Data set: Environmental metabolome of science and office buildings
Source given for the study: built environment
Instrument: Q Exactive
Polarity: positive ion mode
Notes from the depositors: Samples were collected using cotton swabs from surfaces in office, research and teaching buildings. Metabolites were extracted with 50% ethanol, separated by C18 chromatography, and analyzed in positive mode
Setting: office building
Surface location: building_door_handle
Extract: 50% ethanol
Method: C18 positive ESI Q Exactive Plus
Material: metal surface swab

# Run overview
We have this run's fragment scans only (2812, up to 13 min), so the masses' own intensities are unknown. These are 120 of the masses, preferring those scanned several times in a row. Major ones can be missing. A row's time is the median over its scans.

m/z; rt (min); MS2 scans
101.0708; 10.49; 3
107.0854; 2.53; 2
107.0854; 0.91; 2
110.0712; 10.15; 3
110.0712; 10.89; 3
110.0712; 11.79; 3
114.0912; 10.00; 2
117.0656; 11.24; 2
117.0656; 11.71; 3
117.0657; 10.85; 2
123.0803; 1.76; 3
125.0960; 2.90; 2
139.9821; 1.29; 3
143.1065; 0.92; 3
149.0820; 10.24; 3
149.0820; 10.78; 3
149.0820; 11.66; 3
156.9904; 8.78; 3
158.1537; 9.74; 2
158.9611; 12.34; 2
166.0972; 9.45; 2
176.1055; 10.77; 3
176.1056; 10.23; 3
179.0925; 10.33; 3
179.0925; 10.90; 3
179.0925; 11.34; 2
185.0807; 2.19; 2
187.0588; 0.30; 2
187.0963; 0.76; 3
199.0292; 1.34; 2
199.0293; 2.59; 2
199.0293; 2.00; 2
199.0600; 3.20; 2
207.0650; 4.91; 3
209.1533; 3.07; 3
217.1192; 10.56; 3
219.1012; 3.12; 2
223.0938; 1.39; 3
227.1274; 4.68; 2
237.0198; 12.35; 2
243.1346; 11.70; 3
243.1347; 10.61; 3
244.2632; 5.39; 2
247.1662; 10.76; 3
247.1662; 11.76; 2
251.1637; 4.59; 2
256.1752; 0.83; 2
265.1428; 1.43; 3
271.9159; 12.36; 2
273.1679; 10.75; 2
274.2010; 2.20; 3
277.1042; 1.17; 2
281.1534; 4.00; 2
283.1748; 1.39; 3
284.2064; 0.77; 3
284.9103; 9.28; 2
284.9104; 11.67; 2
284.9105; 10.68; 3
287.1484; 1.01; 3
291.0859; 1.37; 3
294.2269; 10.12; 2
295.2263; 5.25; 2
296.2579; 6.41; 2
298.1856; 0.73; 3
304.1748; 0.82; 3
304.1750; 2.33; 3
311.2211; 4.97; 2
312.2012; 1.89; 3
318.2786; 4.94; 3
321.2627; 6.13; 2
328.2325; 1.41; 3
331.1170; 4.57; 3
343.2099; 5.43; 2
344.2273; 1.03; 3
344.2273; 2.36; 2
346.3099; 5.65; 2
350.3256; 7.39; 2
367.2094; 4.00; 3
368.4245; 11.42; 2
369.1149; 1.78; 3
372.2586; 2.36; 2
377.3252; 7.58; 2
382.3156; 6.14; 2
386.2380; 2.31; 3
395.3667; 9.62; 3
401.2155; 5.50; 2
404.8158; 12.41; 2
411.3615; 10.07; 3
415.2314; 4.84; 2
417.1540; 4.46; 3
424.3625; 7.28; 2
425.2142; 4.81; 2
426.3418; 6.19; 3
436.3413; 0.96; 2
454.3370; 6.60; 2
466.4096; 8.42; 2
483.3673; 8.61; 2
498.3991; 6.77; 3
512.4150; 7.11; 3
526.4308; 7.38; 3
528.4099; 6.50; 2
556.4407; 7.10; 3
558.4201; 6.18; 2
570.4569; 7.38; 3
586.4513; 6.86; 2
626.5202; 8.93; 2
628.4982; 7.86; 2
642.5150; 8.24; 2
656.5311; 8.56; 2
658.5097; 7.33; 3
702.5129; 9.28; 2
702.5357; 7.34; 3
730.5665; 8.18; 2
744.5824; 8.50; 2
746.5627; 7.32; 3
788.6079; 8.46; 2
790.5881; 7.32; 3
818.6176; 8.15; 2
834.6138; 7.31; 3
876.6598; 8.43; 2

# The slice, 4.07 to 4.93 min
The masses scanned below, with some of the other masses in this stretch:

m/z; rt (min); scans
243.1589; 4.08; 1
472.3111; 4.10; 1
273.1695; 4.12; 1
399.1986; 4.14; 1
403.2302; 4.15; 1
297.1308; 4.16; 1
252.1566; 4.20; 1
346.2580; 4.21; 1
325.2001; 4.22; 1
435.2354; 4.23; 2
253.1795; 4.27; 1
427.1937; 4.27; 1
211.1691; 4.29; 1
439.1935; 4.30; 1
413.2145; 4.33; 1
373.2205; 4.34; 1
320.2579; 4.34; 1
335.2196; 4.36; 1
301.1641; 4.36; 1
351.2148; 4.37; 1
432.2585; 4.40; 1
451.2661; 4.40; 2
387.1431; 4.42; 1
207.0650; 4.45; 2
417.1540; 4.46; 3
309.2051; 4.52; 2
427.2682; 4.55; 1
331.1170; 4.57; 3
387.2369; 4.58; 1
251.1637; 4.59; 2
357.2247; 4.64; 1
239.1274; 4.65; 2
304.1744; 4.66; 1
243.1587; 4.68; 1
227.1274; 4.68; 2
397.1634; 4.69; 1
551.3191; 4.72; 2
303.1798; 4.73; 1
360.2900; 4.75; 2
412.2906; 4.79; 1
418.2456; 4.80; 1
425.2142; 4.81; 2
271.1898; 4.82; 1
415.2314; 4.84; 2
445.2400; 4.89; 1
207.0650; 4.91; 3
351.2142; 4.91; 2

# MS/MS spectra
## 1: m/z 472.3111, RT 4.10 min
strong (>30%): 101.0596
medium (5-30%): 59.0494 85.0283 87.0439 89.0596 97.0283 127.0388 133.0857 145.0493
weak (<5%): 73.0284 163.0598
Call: Likely formula C21H42O10 ([M+NH4]+, ion C21H46NO10+). Estimated probability 0.77.
Annotated peaks: 59.0494 = C3H7O+; 73.0284 = C3H5O2+; 85.0283 = C4H5O2+; 87.0439 = C4H7O2+; 89.0596 = C4H9O2+; 97.0283 = C5H5O2+; 101.0596 = C5H9O2+; 127.0388 = C6H7O3+; 133.0857 = C6H13O3+; 145.0493 = C6H9O4+; 163.0598 = C6H11O5+

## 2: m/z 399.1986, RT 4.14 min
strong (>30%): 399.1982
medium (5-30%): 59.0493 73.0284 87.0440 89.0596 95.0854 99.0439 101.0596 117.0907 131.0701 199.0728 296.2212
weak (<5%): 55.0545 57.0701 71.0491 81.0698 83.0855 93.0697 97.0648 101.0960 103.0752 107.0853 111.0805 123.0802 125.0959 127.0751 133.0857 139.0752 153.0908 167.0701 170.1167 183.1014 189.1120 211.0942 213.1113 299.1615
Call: Ion formula probably C18H32NaO8+. This ion alone may not settle the call. Estimated probability 0.64.
Annotated peaks: 55.0545 = C4H7+; 57.0701 = C4H9+; 59.0493 = C3H7O+; 71.0491 = C4H7O+; 73.0284 = C3H5O2+; 81.0698 = C6H9+; 83.0855 = C6H11+; 87.0440 = C4H7O2+; 89.0596 = C4H9O2+; 93.0697 = C7H9+; 95.0854 = C7H11+; 97.0648 = C6H9O+; 99.0439 = C5H7O2+; 101.0596 = C5H9O2+; 101.0960 = C6H13O+; 103.0752 = C5H11O2+; 107.0853 = C8H11+; 111.0805 = C7H11O+; 117.0907 = C6H13O2+; 123.0802 = C8H11O+; 125.0959 = C8H13O+; 127.0751 = C7H11O2+; 131.0701 = C6H11O3+; 133.0857 = C6H13O3+; 139.0752 = C8H11O2+; 153.0908 = C9H13O2+; 167.0701 = C9H11O3+; 183.1014 = C10H15O3+; 189.1120 = C9H17O4+; 211.0942 = C9H16NaO4+ (loss of C9H16O4); 213.1113 = C11H17O4+ (loss of C7H15NaO4); 399.1982 = C18H32NaO8+ (precursor)

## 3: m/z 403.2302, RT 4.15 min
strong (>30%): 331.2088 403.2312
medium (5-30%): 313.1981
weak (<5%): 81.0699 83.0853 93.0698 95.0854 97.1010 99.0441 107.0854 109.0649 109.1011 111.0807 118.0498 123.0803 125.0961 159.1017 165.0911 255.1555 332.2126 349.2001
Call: Likely formula C18H36O8 ([M+Na]+, ion C18H36NaO8+). A better scan would help confirm this. Estimated probability 0.89.
Annotated peaks: 81.0699 = C6H9+; 83.0853 = C6H11+; 93.0698 = C7H9+; 95.0854 = C7H11+; 97.1010 = C7H13+; 99.0441 = C5H7O2+; 107.0854 = C8H11+; 109.0649 = C7H9O+; 109.1011 = C8H13+; 111.0807 = C7H11O+; 123.0803 = C8H11O+; 125.0961 = C8H13O+; 159.1017 = C8H15O3+; 165.0911 = C10H13O2+; 255.1555 = C12H24NaO4+ (loss of C6H12O4); 313.1981 = C15H30NaO5+ (loss of C3H6O3); 331.2088 = C15H32NaO6+ (loss of C3H4O2); 403.2312 = C18H36NaO8+ (precursor)
Structure candidates for C18H36O8 [M+Na]+, most likely first: CCC(C)COCCOCCOCCOCCOCCOCCC(=O)O 0.27; CCCCCOCCOCCOCCOCCOCCOCCC(=O)O 0.24; none of these 0.49

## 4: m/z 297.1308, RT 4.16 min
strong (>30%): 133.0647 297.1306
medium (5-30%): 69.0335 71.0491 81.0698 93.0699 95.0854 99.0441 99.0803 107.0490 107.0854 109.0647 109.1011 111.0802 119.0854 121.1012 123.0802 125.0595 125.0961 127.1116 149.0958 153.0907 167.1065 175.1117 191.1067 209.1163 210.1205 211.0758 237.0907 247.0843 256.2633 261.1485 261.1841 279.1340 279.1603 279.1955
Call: Likely formula C13H22O6 ([M+Na]+, ion C13H22NaO6+). This ion alone may not settle the call. Estimated probability 0.74.
Annotated peaks: 69.0335 = C4H5O+; 71.0491 = C4H7O+; 81.0698 = C6H9+; 93.0699 = C7H9+; 95.0854 = C7H11+; 99.0441 = C5H7O2+ (loss of C8H15NaO4); 99.0803 = C6H11O+ (loss of C7H11NaO5); 107.0490 = C7H7O+; 107.0854 = C8H11+ (loss of C5H11NaO6); 109.0647 = C7H9O+ (loss of C6H13NaO5); 109.1011 = C8H13+ (loss of C5H9NaO6); 111.0802 = C7H11O+ (loss of C6H11NaO5); 119.0854 = C9H11+; 121.1012 = C9H13+ (loss of C4H9NaO6); 123.0802 = C8H11O+ (loss of C5H11NaO5); 125.0595 = C7H9O2+ (loss of C6H13NaO4); 125.0961 = C8H13O+ (loss of C5H9NaO5); 127.1116 = C8H15O+ (loss of C5H7NaO5); 133.0647 = C9H9O+; 149.0958 = C10H13O+; 153.0907 = C9H13O2+ (loss of C4H9NaO4); 167.1065 = C10H15O2+ (loss of C3H7NaO4); 175.1117 = C12H15O+; 191.1067 = C12H15O2+; 209.1163 = C12H17O3+; 297.1306 = C13H22NaO6+ (precursor)

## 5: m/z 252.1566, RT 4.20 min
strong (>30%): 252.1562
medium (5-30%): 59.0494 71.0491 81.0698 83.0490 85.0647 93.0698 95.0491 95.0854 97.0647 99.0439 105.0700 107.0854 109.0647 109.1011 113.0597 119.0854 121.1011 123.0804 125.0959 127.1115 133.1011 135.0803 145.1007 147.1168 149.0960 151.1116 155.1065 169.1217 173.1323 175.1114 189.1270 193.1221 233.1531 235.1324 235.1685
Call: Likely formula C12H23NO3 ([M+Na]+, ion C12H23NNaO3+). Estimated probability 0.88. Likely class: Fatty Acyls. This ion alone may not settle the call.
Annotated peaks: 59.0494 = C3H7O+ (loss of C9H16NNaO2); 71.0491 = C4H7O+ (loss of C8H16NNaO2); 81.0698 = C6H9+ (loss of C6H14NNaO3); 83.0490 = C5H7O+ (loss of C7H16NNaO2); 85.0647 = C5H9O+ (loss of C7H14NNaO2); 93.0698 = C7H9+; 95.0491 = C6H7O+; 95.0854 = C7H11+ (loss of C5H12NNaO3); 97.0647 = C6H9O+ (loss of C6H14NNaO2); 99.0439 = C5H7O2+ (loss of C7H16NNaO); 105.0700 = C8H9+; 107.0854 = C8H11+; 109.0647 = C7H9O+; 109.1011 = C8H13+ (loss of C4H10NNaO3); 113.0597 = C6H9O2+ (loss of C6H14NNaO); 119.0854 = C9H11+; 121.1011 = C9H13+; 123.0804 = C8H11O+; 125.0959 = C8H13O+ (loss of C4H10NNaO2); 127.1115 = C8H15O+ (loss of C4H8NNaO2); 133.1011 = C10H13+; 135.0803 = C9H11O+; 145.1007 = C11H13+; 147.1168 = C11H15+; 149.0960 = C10H13O+; 151.1116 = C10H15O+; 155.1065 = C9H15O2+ (loss of C3H8NNaO); 169.1217 = C10H17O2+ (loss of C2H6NNaO); 175.1114 = C12H15O+; 193.1221 = C12H17O2+; 252.1562 = C12H23NNaO3+ (precursor)

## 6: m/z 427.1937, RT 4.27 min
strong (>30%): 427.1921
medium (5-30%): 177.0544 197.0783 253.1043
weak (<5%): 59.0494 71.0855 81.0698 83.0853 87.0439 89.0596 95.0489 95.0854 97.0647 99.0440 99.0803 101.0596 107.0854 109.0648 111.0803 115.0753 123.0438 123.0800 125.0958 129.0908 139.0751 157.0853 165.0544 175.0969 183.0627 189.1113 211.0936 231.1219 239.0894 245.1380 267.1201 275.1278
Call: Ion formula probably C19H32NaO9+.
Annotated peaks: 59.0494 = C3H7O+; 71.0855 = C5H11+; 81.0698 = C6H9+; 83.0853 = C6H11+; 87.0439 = C4H7O2+; 89.0596 = C4H9O2+; 95.0489 = C6H7O+; 95.0854 = C7H11+; 97.0647 = C6H9O+; 99.0440 = C5H7O2+; 99.0803 = C6H11O+; 101.0596 = C5H9O2+; 107.0854 = C8H11+; 109.0648 = C7H9O+; 111.0803 = C7H11O+; 115.0753 = C6H11O2+; 123.0438 = C7H7O2+; 123.0800 = C8H11O+; 125.0958 = C8H13O+; 129.0908 = C7H13O2+; 139.0751 = C8H11O2+; 157.0853 = C8H13O3+; 165.0544 = C9H9O3+; 175.0969 = C8H15O4+; 177.0544 = C10H9O3+; 183.0627 = C7H12NaO4+; 189.1113 = C9H17O4+; 197.0783 = C8H14NaO4+; 211.0936 = C9H16NaO4+; 231.1219 = C11H19O5+ (loss of C8H13NaO4); 239.0894 = C10H16NaO5+ (loss of C9H16O4); 245.1380 = C12H21O5+ (loss of C7H11NaO4); 253.1043 = C11H18NaO5+ (loss of C8H14O4); 267.1201 = C12H20NaO5+ (loss of C7H12O4); 275.1278 = C16H19O4+; 427.1921 = C19H32NaO9+ (precursor)

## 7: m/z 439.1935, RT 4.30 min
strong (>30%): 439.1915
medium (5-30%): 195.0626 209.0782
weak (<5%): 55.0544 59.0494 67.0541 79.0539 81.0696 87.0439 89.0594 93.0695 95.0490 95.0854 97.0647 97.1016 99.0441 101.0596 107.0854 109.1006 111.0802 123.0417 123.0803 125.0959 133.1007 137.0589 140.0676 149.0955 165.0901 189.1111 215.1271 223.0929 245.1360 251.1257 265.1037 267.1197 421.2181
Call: Likely formula C20H32O9 ([M+Na]+, ion C20H32NaO9+). Estimated probability 0.87.
Annotated peaks: 55.0544 = C4H7+; 59.0494 = C3H7O+; 67.0541 = C5H7+; 79.0539 = C6H7+; 81.0696 = C6H9+; 87.0439 = C4H7O2+; 89.0594 = C4H9O2+; 93.0695 = C7H9+; 95.0490 = C6H7O+; 95.0854 = C7H11+; 97.0647 = C6H9O+; 97.1016 = C7H13+; 99.0441 = C5H7O2+; 101.0596 = C5H9O2+; 107.0854 = C8H11+; 109.1006 = C8H13+; 111.0802 = C7H11O+; 123.0417 = C5H8NaO2+; 123.0803 = C8H11O+; 125.0959 = C8H13O+; 133.1007 = C10H13+; 137.0589 = C8H9O2+; 149.0955 = C10H13O+; 165.0901 = C10H13O2+; 189.1111 = C9H17O4+; 195.0626 = C8H12NaO4+; 209.0782 = C9H14NaO4+; 215.1271 = C11H19O4+; 223.0929 = C10H16NaO4+; 245.1360 = C10H22NaO5+ (loss of C10H10O4); 251.1257 = C12H20NaO4+ (loss of C8H12O5); 265.1037 = C12H18NaO5+ (loss of C8H14O4); 267.1197 = C12H20NaO5+ (loss of C8H12O4); 439.1915 = C20H32NaO9+ (precursor)

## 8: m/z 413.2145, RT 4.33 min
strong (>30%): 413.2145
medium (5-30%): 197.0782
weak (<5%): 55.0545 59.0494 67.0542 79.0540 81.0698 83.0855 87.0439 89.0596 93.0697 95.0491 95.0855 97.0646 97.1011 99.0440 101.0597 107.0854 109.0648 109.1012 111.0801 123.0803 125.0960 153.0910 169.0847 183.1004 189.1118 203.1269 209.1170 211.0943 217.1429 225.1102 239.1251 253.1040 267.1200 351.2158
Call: Likely formula C19H34O8 ([M+Na]+, ion C19H34NaO8+). Estimated probability 0.82.
Annotated peaks: 55.0545 = C4H7+; 59.0494 = C3H7O+; 67.0542 = C5H7+; 79.0540 = C6H7+; 81.0698 = C6H9+; 83.0855 = C6H11+; 87.0439 = C4H7O2+; 89.0596 = C4H9O2+; 93.0697 = C7H9+; 95.0491 = C6H7O+; 95.0855 = C7H11+; 97.0646 = C6H9O+; 97.1011 = C7H13+; 99.0440 = C5H7O2+; 101.0597 = C5H9O2+; 107.0854 = C8H11+; 109.0648 = C7H9O+; 109.1012 = C8H13+; 111.0801 = C7H11O+; 123.0803 = C8H11O+; 125.0960 = C8H13O+; 153.0910 = C9H13O2+; 169.0847 = C9H13O3+; 183.1004 = C10H15O3+; 189.1118 = C9H17O4+; 197.0782 = C8H14NaO4+; 203.1269 = C10H19O4+; 209.1170 = C12H17O3+; 211.0943 = C9H16NaO4+; 217.1429 = C11H21O4+ (loss of C8H13NaO4); 225.1102 = C10H18NaO4+ (loss of C9H16O4); 239.1251 = C11H20NaO4+ (loss of C8H14O4); 253.1040 = C11H18NaO5+ (loss of C8H16O3); 267.1200 = C12H20NaO5+ (loss of C7H14O3); 413.2145 = C19H34NaO8+ (precursor)

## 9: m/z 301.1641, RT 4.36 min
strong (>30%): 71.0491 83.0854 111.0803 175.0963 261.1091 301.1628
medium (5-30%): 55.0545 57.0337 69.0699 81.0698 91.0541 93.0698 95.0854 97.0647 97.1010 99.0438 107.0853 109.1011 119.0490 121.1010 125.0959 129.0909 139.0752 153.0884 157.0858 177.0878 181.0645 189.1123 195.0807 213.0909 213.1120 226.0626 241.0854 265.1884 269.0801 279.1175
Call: Likely formula C15H24O6 ([M+H]+, ion C15H25O6+). A better scan would help confirm this. Estimated probability 0.75.
Annotated peaks: 55.0545 = C4H7+; 57.0337 = C3H5O+; 69.0699 = C5H9+; 71.0491 = C4H7O+; 81.0698 = C6H9+; 83.0854 = C6H11+; 91.0541 = C7H7+; 93.0698 = C7H9+; 95.0854 = C7H11+; 97.0647 = C6H9O+; 97.1010 = C7H13+; 99.0438 = C5H7O2+; 107.0853 = C8H11+ (loss of C7H14O6); 109.1011 = C8H13+ (loss of C7H12O6); 111.0803 = C7H11O+ (loss of C8H14O5); 119.0490 = C8H7O+; 121.1010 = C9H13+ (loss of C6H12O6); 125.0959 = C8H13O+ (loss of C7H12O5); 129.0909 = C7H13O2+ (loss of C8H12O4); 139.0752 = C8H11O2+ (loss of C7H14O4); 157.0858 = C8H13O3+ (loss of C7H12O3); 175.0963 = C8H15O4+ (loss of C7H10O2); 189.1123 = C9H17O4+ (loss of C6H8O2); 213.0909 = C14H13O2+; 213.1120 = C11H17O4+ (loss of C4H8O2); 301.1628 = C15H25O6+ (precursor)

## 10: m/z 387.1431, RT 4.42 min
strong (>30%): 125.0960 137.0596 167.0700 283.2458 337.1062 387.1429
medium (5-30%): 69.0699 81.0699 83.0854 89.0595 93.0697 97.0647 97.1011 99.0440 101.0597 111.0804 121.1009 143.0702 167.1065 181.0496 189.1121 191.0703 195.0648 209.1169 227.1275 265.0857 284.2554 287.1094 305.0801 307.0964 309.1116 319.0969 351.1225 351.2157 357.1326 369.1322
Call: Likely formula C21H22O7 ([M+H]+, ion C21H23O7+). Estimated probability 0.79.
Annotated peaks: 69.0699 = C5H9+; 81.0699 = C6H9+; 83.0854 = C6H11+; 89.0595 = C4H9O2+; 93.0697 = C7H9+; 97.0647 = C6H9O+; 97.1011 = C7H13+; 99.0440 = C5H7O2+; 101.0597 = C5H9O2+; 111.0804 = C7H11O+; 121.1009 = C9H13+; 125.0960 = C8H13O+; 137.0596 = C8H9O2+; 143.0702 = C7H11O3+; 167.0700 = C9H11O3+; 167.1065 = C10H15O2+; 181.0496 = C9H9O4+; 189.1121 = C9H17O4+ (loss of C12H6O3); 191.0703 = C11H11O3+ (loss of C10H12O4); 195.0648 = C10H11O4+ (loss of C11H12O3); 209.1169 = C12H17O3+ (loss of C9H6O4); 265.0857 = C17H13O3+ (loss of C4H10O4); 305.0801 = C19H13O4+; 307.0964 = C19H15O4+; 309.1116 = C19H17O4+ (loss of C2H6O3); 319.0969 = C20H15O4+; 337.1062 = C20H17O5+; 351.1225 = C21H19O5+ (loss of 2 H2O); 357.1326 = C20H21O6+ (loss of CH2O); 369.1322 = C21H21O6+ (loss of H2O); 387.1429 = C21H23O7+ (precursor)
Structure candidates for C21H22O7 [M+H]+, most likely first: COc1cc(C2Oc3c(OC)cc(C=CC=O)cc3C2CO)cc(OC)c1O 0.14; none of these 0.86

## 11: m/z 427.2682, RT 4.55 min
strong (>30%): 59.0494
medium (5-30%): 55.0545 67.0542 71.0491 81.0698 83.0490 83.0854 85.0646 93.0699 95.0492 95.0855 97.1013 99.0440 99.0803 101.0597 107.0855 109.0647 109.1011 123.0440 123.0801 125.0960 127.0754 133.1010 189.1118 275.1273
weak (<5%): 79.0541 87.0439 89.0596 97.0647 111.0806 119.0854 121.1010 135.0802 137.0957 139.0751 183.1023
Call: Tentative formulas, best first: C23H39O7+, score 0.88. Assuming C23H39O7+: fragments: 189.1118 C9H17O4+, 183.1023 C10H15O3+, 139.0751 C8H11O2+, 137.0957 C9H13O+, 135.0802 C9H11O+, 133.1010 C10H13+, 127.0754 C7H11O2+, 125.0960 C8H13O+, 123.0801 C8H11O+, 123.0440 C7H7O2+, 121.1010 C9H13+, 119.0854 C9H11+, 111.0806 C7H11O+, 109.1011 C8H13+, 109.0647 C7H9O+, 107.0855 C8H11+, 101.0597 C5H9O2+, 99.0803 C6H11O+, 99.0440 C5H7O2+, 97.1013 C7H13+, 97.0647 C6H9O+, 95.0855 C7H11+, 95.0492 C6H7O+, 93.0699 C7H9+, 89.0596 C4H9O2+, 87.0439 C4H7O2+, 85.0646 C5H9O+, 83.0854 C6H11+, 83.0490 C5H7O+, 81.0698 C6H9+, 79.0541 C6H7+, 71.0491 C4H7O+, 67.0542 C5H7+, 59.0494 C3H7O+, 55.0545 C4H7+. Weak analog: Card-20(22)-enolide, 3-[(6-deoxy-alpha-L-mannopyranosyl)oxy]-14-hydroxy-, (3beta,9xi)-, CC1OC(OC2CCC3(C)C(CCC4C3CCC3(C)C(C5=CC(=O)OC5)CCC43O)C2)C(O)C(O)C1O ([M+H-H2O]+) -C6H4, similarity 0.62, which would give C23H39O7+.

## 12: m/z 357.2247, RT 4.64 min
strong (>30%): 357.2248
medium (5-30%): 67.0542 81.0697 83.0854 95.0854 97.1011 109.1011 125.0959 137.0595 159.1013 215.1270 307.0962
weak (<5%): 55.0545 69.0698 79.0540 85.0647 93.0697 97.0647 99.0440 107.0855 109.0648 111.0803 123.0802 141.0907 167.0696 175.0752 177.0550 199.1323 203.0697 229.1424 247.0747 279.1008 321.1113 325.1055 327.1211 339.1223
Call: Fragments with one fitting formula: 159.1013 C8H15O3+, 141.0907 C8H13O2+, 137.0595 C8H9O2+, 125.0959 C8H13O+, 123.0802 C8H11O+, 111.0803 C7H11O+, 109.1011 C8H13+, 109.0648 C7H9O+, 107.0855 C8H11+, 99.0440 C5H7O2+, 97.1011 C7H13+, 97.0647 C6H9O+, 95.0854 C7H11+, 93.0697 C7H9+, 85.0647 C5H9O+, 83.0854 C6H11+, 81.0697 C6H9+, 79.0540 C6H7+, 69.0698 C5H9+, 67.0542 C5H7+, 55.0545 C4H7+.

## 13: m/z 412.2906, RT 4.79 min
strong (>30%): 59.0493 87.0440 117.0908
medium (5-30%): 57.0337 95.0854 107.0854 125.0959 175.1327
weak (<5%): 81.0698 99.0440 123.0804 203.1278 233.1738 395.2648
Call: Ion formula probably C19H42NO8+. Estimated probability 0.66.
Annotated peaks: 57.0337 = C3H5O+; 59.0493 = C3H7O+; 81.0698 = C6H9+; 87.0440 = C4H7O2+; 95.0854 = C7H11+; 99.0440 = C5H7O2+; 107.0854 = C8H11+; 117.0908 = C6H13O2+; 123.0804 = C8H11O+; 125.0959 = C8H13O+; 175.1327 = C9H19O3+; 203.1278 = C10H19O4+; 233.1738 = C12H25O4+ (loss of C7H17NO4)
Structure candidates for C19H38O8 [M+NH4]+, most likely first: CC(COC(C)COC(C)COC(C)COC(C)COC(C)CO)OC=O (in silico) 0.10; CC(O)COC(C)COC(C)COC(C)COC(C)COC(C)COC=O (in silico) 0.06; none of these 0.84

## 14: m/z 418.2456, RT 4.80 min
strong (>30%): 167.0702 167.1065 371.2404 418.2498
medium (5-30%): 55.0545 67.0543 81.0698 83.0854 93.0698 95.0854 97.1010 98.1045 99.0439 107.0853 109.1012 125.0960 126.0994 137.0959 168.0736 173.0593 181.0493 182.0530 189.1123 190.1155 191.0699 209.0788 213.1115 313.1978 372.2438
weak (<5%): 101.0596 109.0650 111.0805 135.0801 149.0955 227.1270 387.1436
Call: Fragments with one fitting formula: 167.1065 C10H15O2+, 167.0702 C9H11O3+, 149.0955 C10H13O+, 137.0959 C9H13O+, 135.0801 C9H11O+, 125.0960 C8H13O+, 111.0805 C7H11O+, 109.1012 C8H13+, 109.0650 C7H9O+, 107.0853 C8H11+, 101.0596 C5H9O2+, 99.0439 C5H7O2+, 97.1010 C7H13+, 95.0854 C7H11+, 93.0698 C7H9+, 83.0854 C6H11+, 81.0698 C6H9+, 67.0543 C5H7+, 55.0545 C4H7+.

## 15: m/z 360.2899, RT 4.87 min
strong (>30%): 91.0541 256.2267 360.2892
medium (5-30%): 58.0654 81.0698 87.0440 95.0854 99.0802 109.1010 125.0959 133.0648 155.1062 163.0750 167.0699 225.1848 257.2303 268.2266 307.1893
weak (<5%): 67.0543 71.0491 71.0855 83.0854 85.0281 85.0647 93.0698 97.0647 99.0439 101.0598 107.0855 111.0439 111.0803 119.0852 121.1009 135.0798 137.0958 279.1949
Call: The ion is C23H38NO2+. Estimated probability 0.94. Likely class: Benzene and substituted derivatives. A better scan would help confirm this.
Annotated peaks: 58.0654 = C3H8N+; 67.0543 = C5H7+; 71.0491 = C4H7O+; 71.0855 = C5H11+; 81.0698 = C6H9+; 83.0854 = C6H11+; 85.0281 = C4H5O2+; 85.0647 = C5H9O+; 87.0440 = C4H7O2+; 91.0541 = C7H7+; 93.0698 = C7H9+; 95.0854 = C7H11+; 97.0647 = C6H9O+; 99.0439 = C5H7O2+; 99.0802 = C6H11O+; 101.0598 = C5H9O2+; 107.0855 = C8H11+; 109.1010 = C8H13+; 111.0439 = C6H7O2+; 111.0803 = C7H11O+; 119.0852 = C9H11+; 121.1009 = C9H13+; 125.0959 = C8H13O+; 133.0648 = C9H9O+; 135.0798 = C9H11O+; 137.0958 = C9H13O+; 155.1062 = C9H15O2+; 163.0750 = C10H11O2+ (loss of C13H27N); 225.1848 = C14H25O2+ (loss of C9H13N); 256.2267 = C15H30NO2+ (loss of C8H8); 268.2266 = C16H30NO2+ (loss of C7H8); 360.2892 = C23H38NO2+ (precursor)

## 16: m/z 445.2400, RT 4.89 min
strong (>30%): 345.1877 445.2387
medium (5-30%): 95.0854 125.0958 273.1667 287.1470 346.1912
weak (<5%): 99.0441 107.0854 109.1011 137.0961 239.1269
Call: Tentative formulas, best first: C26H37O4S+, score 0.72; C20H38NaO9+, score 0.28. Assuming C26H37O4S+: fragments: 345.1877 C21H29O2S+, 273.1667 C18H25S+, 239.1269 C13H19O4+, 137.0961 C9H13O+, 125.0958 C8H13O+, 109.1011 C8H13+, 107.0854 C8H11+, 99.0441 C5H7O2+, 95.0854 C7H11+.

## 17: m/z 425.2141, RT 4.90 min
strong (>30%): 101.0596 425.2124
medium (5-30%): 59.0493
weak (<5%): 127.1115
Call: Likely formula C20H34O8 ([M+Na]+, ion C20H34NaO8+). Estimated probability 0.75.
Annotated peaks: 59.0493 = C3H7O+; 101.0596 = C5H9O2+; 127.1115 = C8H15O+; 425.2124 = C20H34NaO8+ (precursor)
Structure candidates for C20H34O8 [M+Na]+, most likely first: Botcinolide, CCCCC(O)C=CC(=O)OC1C(C)OC(=O)C(C)C(O)C(C)(O)C(O)C1C 0.22; none of these 0.78

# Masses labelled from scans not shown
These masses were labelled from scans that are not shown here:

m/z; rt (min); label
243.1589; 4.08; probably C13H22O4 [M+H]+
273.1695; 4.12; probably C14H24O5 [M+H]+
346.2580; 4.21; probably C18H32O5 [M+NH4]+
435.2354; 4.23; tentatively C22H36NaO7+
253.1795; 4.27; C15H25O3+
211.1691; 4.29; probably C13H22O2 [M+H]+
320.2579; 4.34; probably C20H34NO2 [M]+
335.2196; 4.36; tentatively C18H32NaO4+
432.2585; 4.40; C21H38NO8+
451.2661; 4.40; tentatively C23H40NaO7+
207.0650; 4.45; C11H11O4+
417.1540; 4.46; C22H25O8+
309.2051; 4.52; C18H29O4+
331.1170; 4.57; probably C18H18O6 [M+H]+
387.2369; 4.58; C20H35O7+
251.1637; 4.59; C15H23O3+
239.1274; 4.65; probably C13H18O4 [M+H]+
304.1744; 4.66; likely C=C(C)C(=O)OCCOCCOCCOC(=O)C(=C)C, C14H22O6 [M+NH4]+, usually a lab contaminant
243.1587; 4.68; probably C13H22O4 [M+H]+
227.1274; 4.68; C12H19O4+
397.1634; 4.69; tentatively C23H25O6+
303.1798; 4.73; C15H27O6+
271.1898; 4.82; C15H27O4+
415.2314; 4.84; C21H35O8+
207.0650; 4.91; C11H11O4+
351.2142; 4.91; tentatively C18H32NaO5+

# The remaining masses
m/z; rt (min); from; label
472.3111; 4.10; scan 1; probably C21H42O10 [M+NH4]+
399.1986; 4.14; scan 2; tentatively C18H32NaO8+
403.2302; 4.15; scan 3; probably C18H36O8 [M+Na]+
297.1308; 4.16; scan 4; probably C13H22O6 [M+Na]+
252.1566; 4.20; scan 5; probably C12H23NO3 [M+Na]+
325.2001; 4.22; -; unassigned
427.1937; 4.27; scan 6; tentatively C19H32NaO9+
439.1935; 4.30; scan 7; probably C20H32O9 [M+Na]+
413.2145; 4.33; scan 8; probably C19H34O8 [M+Na]+
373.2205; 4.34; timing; probably [M+H-H2O]+ of the molecule that gives 413.2145 (C19H34O8)
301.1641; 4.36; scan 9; probably C15H24O6 [M+H]+
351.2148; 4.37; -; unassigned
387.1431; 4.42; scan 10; probably C21H22O7 [M+H]+
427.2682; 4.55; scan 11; unassigned
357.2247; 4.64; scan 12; unassigned
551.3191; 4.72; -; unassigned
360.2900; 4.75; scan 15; probably C23H38NO2+
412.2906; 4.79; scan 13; tentatively C19H42NO8+
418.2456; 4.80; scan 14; unassigned
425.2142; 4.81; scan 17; probably C20H34O8 [M+Na]+
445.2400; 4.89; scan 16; unassigned

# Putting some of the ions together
- At 4.33 min, 2 masses probably come from one molecule, C19H34O8: 413.2145 [M+Na]+ and 373.2205 [M+H-H2O]+.